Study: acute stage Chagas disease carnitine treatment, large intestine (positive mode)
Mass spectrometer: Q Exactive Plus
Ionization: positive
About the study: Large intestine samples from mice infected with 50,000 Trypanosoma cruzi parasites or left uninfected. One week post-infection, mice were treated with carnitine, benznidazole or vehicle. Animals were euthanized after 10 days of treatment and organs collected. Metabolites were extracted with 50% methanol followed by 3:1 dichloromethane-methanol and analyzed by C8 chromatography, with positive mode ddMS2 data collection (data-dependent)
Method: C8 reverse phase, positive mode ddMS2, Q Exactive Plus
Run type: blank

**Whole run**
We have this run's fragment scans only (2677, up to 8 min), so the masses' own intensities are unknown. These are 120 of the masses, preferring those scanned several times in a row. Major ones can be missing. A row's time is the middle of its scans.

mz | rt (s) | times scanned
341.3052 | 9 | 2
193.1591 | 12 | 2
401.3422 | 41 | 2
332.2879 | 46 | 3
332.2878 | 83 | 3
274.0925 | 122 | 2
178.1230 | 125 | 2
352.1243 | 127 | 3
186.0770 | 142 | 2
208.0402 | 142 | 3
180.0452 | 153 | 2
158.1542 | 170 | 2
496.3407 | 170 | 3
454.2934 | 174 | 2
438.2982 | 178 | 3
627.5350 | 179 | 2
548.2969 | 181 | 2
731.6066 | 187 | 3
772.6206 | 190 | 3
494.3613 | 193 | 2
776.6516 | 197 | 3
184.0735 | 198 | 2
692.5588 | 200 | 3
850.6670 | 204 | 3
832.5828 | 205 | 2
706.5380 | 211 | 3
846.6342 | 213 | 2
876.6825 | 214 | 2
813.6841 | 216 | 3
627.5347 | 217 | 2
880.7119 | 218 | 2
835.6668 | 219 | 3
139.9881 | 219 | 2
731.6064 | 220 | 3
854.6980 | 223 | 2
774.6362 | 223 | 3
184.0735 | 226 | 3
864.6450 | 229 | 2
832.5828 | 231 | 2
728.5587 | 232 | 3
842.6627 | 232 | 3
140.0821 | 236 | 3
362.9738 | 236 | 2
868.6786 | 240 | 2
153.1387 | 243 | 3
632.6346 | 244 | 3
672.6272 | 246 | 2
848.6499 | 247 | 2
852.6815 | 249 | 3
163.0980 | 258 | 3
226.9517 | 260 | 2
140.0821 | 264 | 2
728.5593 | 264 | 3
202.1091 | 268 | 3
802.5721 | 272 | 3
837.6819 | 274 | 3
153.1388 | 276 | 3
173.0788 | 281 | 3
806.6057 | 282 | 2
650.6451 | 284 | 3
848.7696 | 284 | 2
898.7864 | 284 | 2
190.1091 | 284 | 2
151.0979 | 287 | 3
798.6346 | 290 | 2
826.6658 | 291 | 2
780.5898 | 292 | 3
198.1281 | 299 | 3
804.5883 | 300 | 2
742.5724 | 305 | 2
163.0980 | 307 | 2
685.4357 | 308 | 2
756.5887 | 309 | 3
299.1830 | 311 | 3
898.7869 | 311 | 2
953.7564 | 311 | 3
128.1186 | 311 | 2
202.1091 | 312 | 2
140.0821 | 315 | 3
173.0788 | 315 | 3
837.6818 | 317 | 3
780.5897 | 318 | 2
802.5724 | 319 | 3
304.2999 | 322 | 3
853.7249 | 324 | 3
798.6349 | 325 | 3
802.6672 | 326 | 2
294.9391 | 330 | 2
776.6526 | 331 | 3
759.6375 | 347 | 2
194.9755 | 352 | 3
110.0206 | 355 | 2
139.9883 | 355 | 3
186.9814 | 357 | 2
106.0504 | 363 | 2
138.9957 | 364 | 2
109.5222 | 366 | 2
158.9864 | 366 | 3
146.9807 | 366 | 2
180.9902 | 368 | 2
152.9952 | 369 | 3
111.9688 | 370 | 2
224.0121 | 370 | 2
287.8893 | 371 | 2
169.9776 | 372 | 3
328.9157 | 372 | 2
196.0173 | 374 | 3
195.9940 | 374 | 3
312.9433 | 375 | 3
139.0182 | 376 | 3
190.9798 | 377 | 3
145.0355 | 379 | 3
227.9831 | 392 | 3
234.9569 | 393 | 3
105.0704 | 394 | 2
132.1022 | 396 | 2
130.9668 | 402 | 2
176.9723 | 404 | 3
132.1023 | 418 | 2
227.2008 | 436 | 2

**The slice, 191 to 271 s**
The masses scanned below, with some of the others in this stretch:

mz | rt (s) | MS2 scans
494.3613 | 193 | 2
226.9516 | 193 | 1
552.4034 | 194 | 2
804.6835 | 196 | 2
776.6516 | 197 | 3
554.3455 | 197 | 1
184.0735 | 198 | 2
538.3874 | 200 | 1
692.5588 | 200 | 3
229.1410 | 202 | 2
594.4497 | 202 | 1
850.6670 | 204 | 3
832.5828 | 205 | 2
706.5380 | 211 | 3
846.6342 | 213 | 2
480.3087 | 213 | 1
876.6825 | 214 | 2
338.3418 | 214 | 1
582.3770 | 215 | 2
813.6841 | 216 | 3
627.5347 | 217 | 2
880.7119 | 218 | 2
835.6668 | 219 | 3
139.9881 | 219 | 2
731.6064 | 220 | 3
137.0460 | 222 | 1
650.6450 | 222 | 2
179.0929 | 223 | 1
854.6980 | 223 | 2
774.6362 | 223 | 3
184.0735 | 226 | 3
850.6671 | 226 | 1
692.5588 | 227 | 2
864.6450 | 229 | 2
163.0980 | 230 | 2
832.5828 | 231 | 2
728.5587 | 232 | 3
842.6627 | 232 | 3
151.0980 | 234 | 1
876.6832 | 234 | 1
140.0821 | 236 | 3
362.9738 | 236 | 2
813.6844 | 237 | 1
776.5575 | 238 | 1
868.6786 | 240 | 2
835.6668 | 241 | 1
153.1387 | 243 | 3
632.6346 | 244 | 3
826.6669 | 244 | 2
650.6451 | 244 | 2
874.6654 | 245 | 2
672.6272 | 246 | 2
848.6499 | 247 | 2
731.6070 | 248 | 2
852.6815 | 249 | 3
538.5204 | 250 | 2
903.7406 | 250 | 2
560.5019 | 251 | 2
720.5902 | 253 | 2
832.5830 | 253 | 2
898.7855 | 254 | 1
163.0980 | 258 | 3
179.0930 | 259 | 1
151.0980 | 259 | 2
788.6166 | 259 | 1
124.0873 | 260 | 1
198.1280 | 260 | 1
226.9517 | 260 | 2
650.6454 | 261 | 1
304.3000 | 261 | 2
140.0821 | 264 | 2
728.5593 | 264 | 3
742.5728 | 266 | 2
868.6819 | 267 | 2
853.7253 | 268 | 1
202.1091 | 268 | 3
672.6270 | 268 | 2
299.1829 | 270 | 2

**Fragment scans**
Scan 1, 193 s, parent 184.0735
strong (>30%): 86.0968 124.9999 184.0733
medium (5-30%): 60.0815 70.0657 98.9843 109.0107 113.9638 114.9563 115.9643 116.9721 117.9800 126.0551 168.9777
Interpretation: The ion is C5H15NO4P+. Likely class: Organic phosphoric acids and derivatives. May be an in-source fragment.

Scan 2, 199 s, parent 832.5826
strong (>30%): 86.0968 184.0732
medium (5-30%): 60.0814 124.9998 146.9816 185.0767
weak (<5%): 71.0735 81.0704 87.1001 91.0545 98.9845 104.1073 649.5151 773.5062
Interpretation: [M+H]+ of PC 40:7, C48H82NO8P.

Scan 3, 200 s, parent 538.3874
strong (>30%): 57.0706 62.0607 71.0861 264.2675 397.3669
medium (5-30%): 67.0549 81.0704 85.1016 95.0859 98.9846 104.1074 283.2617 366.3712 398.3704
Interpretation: Lipid: LPE 22:0 (C27H56NO7P, [M+H]+).

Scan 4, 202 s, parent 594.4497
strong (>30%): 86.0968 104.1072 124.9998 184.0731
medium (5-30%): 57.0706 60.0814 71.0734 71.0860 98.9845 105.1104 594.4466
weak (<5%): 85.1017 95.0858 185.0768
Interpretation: Fragments are those of a lysophosphatidylcholine. Mass fits LPC 23:0, C31H64NO7P, as [M+H]+.

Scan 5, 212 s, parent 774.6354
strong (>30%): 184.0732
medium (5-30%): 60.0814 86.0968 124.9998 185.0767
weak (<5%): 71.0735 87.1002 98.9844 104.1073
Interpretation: Lipid: PC O-36:1 (C44H88NO7P, [M+H]+).

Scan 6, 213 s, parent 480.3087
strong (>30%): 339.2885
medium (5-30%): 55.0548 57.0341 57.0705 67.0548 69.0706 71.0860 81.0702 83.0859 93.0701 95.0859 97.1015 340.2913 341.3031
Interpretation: [M+H]+ of LPE 18:1, C23H46NO7P (rule-based lipid annotation).

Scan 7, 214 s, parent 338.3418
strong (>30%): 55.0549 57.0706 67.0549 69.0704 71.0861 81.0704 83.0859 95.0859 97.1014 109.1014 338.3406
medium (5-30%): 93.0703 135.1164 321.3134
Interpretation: The ion is C22H44NO+.

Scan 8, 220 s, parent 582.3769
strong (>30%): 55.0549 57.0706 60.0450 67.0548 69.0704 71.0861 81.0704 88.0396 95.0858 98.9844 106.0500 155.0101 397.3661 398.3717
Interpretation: [M+H]+ of LPS 22:0, C28H56NO9P.

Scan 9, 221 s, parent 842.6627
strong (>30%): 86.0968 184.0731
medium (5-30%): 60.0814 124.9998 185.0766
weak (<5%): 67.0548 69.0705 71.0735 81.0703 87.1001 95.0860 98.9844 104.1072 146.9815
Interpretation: C48H93NO8P+; most likely C48H92NO8P as [M+H]+. No structure assigned. Likely class: Glycerophospholipids.

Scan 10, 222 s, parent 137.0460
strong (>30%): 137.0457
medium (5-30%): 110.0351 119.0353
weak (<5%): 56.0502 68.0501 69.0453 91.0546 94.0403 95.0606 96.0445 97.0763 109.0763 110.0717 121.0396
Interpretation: C5H5N4O+; most likely C5H4N4O as [M+H]+. No structure assigned.
Structure candidates for C5H4N4O [M+H]+, most likely first: 0.26 Hypoxanthine, Oc1ncnc2nc[nH]c12; 0.06 Allopurinol, Oc1ncnc2n[nH]cc12; 0.68 none of these

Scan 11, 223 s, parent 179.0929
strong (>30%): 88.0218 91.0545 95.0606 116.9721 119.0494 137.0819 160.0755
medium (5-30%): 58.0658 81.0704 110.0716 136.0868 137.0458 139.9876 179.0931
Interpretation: The ion is C8H11N4O+.
Structure candidates for C8H10N4O [M+H]+, most likely first: 0.07 5-methyl-3-[(4-methylpyrazol-1-yl)methyl]-1,2,4-oxadiazole, Cc1cnn(Cc2noc(C)n2)c1; 0.05 5-methyl-3-[(5-methylpyrazol-1-yl)methyl]-1,2,4-oxadiazole, Cc1nc(Cn2nccc2C)no1; 0.88 none of these

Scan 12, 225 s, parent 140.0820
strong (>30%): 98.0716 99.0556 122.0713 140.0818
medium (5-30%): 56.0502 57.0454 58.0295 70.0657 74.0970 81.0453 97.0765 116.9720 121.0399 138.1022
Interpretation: The ion is C6H10N3O+.

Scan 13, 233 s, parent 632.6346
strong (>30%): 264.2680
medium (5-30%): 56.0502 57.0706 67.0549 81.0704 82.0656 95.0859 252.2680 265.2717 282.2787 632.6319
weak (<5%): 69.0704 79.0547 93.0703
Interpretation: Level 3: Cer 18:1;O2/24:0 | C42H83NO3 | [M+H-H2O]+.

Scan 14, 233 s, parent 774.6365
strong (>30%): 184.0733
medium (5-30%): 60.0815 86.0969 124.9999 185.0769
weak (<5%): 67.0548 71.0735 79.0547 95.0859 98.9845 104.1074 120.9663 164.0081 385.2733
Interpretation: [M+H]+ of PC O-36:1, C44H88NO7P (rule-based lipid annotation).

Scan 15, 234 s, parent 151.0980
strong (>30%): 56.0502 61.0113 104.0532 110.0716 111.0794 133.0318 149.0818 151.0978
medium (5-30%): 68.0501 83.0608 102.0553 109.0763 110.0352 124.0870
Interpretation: The ion is C7H11N4+.

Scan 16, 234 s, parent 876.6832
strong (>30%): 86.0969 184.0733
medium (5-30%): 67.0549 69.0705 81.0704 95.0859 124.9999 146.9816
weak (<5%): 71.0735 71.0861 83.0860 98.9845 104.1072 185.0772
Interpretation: [M+H]+ of PC O-44:6, C52H94NO7P.

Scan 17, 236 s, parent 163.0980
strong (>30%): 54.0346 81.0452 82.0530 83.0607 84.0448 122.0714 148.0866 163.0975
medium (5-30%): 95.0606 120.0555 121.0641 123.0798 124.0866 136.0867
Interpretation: The ion is C8H11N4+.

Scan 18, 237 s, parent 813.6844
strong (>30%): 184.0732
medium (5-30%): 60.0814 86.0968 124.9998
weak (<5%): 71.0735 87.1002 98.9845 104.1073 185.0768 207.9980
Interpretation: sphingomyelin; SM 42:2;O2; C47H93N2O6P; [M+H]+.

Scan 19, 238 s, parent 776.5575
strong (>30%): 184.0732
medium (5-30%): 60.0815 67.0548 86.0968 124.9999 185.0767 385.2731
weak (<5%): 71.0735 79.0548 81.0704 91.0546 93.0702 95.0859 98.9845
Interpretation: The ion is C45H79NO7P+.

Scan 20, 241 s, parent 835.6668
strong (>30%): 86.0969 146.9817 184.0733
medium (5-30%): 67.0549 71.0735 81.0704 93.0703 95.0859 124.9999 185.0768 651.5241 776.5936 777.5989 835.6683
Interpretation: Comes out with scan 18, and together they fit one molecule, C47H93N2O6P, as [M+H]+ there and [M+Na]+ here. The ion is then C47H93N2NaO6P+.

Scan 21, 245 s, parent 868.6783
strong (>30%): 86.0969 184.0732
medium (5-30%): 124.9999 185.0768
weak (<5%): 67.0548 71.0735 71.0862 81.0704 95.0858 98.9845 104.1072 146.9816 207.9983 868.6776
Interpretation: C50H95NO8P+; most likely C50H94NO8P as [M+H]+. No structure assigned.

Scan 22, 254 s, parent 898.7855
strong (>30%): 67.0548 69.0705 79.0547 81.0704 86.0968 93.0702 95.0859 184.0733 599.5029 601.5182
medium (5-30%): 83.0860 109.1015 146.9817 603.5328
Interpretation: Precursor ion composition C57H104NO6+; no structure assigned.

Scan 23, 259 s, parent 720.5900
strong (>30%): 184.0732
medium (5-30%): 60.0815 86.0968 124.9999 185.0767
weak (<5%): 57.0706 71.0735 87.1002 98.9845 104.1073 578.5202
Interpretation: Lipid: PC O-32:0 (C40H82NO7P, [M+H]+).

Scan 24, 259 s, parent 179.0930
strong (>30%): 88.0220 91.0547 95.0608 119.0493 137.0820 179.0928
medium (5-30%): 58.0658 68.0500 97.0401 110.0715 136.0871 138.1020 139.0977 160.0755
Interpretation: Best ion formula, uncertain: C8H11N4O+.

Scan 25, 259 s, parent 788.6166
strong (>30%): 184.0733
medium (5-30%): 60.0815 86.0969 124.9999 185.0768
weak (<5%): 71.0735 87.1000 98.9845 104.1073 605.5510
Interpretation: [M+H]+ of PC 36:1, C44H86NO8P (rule-based lipid annotation).

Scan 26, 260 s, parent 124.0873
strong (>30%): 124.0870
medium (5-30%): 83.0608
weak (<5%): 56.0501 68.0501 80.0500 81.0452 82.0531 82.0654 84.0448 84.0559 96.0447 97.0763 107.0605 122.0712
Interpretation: The ion is C6H10N3+.

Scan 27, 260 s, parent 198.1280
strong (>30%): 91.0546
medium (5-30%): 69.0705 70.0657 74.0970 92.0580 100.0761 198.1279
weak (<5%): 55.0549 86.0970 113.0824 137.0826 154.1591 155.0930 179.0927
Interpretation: The ion is C14H16N+.

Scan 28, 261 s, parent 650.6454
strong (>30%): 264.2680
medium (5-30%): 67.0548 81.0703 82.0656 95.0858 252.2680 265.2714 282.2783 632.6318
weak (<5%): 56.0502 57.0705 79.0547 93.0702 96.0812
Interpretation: The fragments point to ceramide: Cer 18:1;O2/24:0, C42H83NO3, [M+H]+.

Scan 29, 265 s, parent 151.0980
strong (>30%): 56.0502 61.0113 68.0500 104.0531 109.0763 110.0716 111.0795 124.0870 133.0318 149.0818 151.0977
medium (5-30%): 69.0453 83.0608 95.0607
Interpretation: The ion is C7H11N4+.

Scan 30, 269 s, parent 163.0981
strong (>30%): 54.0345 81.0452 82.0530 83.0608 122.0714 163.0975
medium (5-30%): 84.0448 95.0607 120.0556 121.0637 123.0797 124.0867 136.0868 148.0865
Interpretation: The ion is C8H11N4+.

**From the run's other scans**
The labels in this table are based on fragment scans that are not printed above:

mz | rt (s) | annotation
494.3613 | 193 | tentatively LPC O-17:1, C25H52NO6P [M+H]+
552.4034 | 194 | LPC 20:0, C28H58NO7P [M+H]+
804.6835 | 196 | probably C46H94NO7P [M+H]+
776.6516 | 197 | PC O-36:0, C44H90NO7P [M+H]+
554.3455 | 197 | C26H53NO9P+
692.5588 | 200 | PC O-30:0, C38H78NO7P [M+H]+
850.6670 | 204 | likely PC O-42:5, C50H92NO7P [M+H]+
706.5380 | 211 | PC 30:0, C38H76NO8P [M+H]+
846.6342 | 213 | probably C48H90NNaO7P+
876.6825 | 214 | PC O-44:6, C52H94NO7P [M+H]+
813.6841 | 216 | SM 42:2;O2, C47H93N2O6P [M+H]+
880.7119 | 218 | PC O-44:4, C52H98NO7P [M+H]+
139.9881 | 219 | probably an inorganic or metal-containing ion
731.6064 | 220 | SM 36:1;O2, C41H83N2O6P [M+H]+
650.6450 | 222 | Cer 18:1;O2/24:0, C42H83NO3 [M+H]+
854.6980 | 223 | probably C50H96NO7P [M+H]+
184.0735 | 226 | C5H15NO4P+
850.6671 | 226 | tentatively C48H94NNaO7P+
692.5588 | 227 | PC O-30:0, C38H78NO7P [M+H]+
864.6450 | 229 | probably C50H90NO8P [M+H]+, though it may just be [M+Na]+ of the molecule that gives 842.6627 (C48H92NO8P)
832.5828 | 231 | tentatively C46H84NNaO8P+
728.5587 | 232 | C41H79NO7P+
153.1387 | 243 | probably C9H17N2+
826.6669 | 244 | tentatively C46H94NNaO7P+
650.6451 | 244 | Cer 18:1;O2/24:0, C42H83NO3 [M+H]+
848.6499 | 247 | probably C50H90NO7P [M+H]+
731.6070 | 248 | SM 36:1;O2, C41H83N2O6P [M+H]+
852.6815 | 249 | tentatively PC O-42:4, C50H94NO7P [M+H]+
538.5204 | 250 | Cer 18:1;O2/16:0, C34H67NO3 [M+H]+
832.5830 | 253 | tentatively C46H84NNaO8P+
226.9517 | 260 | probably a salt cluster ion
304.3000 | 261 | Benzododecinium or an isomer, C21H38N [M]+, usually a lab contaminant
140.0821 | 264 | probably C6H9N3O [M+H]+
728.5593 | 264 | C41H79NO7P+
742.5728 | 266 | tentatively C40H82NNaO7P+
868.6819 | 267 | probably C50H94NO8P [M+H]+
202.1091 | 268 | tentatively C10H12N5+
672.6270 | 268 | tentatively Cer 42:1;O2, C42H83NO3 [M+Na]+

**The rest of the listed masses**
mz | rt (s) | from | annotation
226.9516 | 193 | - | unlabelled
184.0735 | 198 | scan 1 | C5H15NO4P+
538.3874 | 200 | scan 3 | LPE 22:0, C27H56NO7P [M+H]+
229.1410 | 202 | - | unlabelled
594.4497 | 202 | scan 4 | LPC 23:0, C31H64NO7P [M+H]+
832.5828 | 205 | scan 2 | PC 40:7, C48H82NO8P [M+H]+
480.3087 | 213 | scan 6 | LPE 18:1, C23H46NO7P [M+H]+
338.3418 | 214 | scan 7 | C22H44NO+
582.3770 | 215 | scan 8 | LPS 22:0, C28H56NO9P [M+H]+
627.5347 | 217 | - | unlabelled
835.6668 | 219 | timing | probably [M+Na]+ of the molecule that gives 813.6841 (SM 42:2;O2)
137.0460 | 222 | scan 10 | probably C5H4N4O [M+H]+
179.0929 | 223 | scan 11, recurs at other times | C8H11N4O+ (perhaps background, or a peak's tail)
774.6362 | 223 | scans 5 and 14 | PC O-36:1, C44H88NO7P [M+H]+
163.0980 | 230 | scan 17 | C8H11N4+
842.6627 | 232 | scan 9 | probably C48H92NO8P [M+H]+
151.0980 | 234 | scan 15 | C7H11N4+
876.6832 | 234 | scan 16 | PC O-44:6, C52H94NO7P [M+H]+
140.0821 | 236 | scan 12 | C6H10N3O+
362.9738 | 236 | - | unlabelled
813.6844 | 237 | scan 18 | SM 42:2;O2, C47H93N2O6P [M+H]+
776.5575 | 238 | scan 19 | C45H79NO7P+
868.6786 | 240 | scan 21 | probably C50H94NO8P [M+H]+
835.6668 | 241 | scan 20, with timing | probably [M+Na]+ of the molecule that gives 813.6844 (SM 42:2;O2)
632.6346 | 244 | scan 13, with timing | probably [M+H-H2O]+ of the molecule that gives 650.6451 (Cer 18:1;O2/24:0)
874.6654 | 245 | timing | probably [M+Na]+ of the molecule that gives 852.6815 (tentatively PC O-42:4)
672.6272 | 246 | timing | probably [M+Na]+ of the molecule that gives 650.6451 (Cer 18:1;O2/24:0)
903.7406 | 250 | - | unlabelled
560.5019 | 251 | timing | probably [M+Na]+ of the molecule that gives 538.5204 (Cer 18:1;O2/16:0)
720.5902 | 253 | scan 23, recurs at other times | PC O-32:0, C40H82NO7P [M+H]+ (perhaps background, or a peak's tail)
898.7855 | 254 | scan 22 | C57H104NO6+
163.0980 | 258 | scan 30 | C8H11N4+
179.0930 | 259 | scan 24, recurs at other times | tentatively C8H11N4O+ (perhaps background, or a peak's tail)
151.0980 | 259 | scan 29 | C7H11N4+
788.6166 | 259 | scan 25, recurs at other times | PC 36:1, C44H86NO8P [M+H]+ (perhaps background, or a peak's tail)
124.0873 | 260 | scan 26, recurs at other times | C6H10N3+ (perhaps background, or a peak's tail)
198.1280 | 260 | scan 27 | C14H16N+
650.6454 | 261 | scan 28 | Cer 18:1;O2/24:0, C42H83NO3 [M+H]+
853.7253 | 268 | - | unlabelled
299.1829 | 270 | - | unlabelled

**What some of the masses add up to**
- At 216 s, 2 masses probably come from one molecule, SM 42:2;O2 (C47H93N2O6P): 813.6841 [M+H]+ and 835.6668 [M+Na]+.
- At 237 s, 2 masses probably come from one molecule, SM 42:2;O2 (C47H93N2O6P): 813.6844 [M+H]+ and 835.6668 [M+Na]+.
- At 244 s, 3 masses probably come from one molecule, Cer 18:1;O2/24:0 (C42H83NO3): 650.6451 [M+H]+, 672.6272 [M+Na]+ and 632.6346 [M+H-H2O]+.
- At 249 s, 2 masses probably come from one molecule, tentatively PC O-42:4 (C50H94NO7P): 852.6815 [M+H]+ and 874.6654 [M+Na]+.
- At 250 s, 2 masses probably come from one molecule, Cer 18:1;O2/16:0 (C34H67NO3): 538.5204 [M+H]+ and 560.5019 [M+Na]+.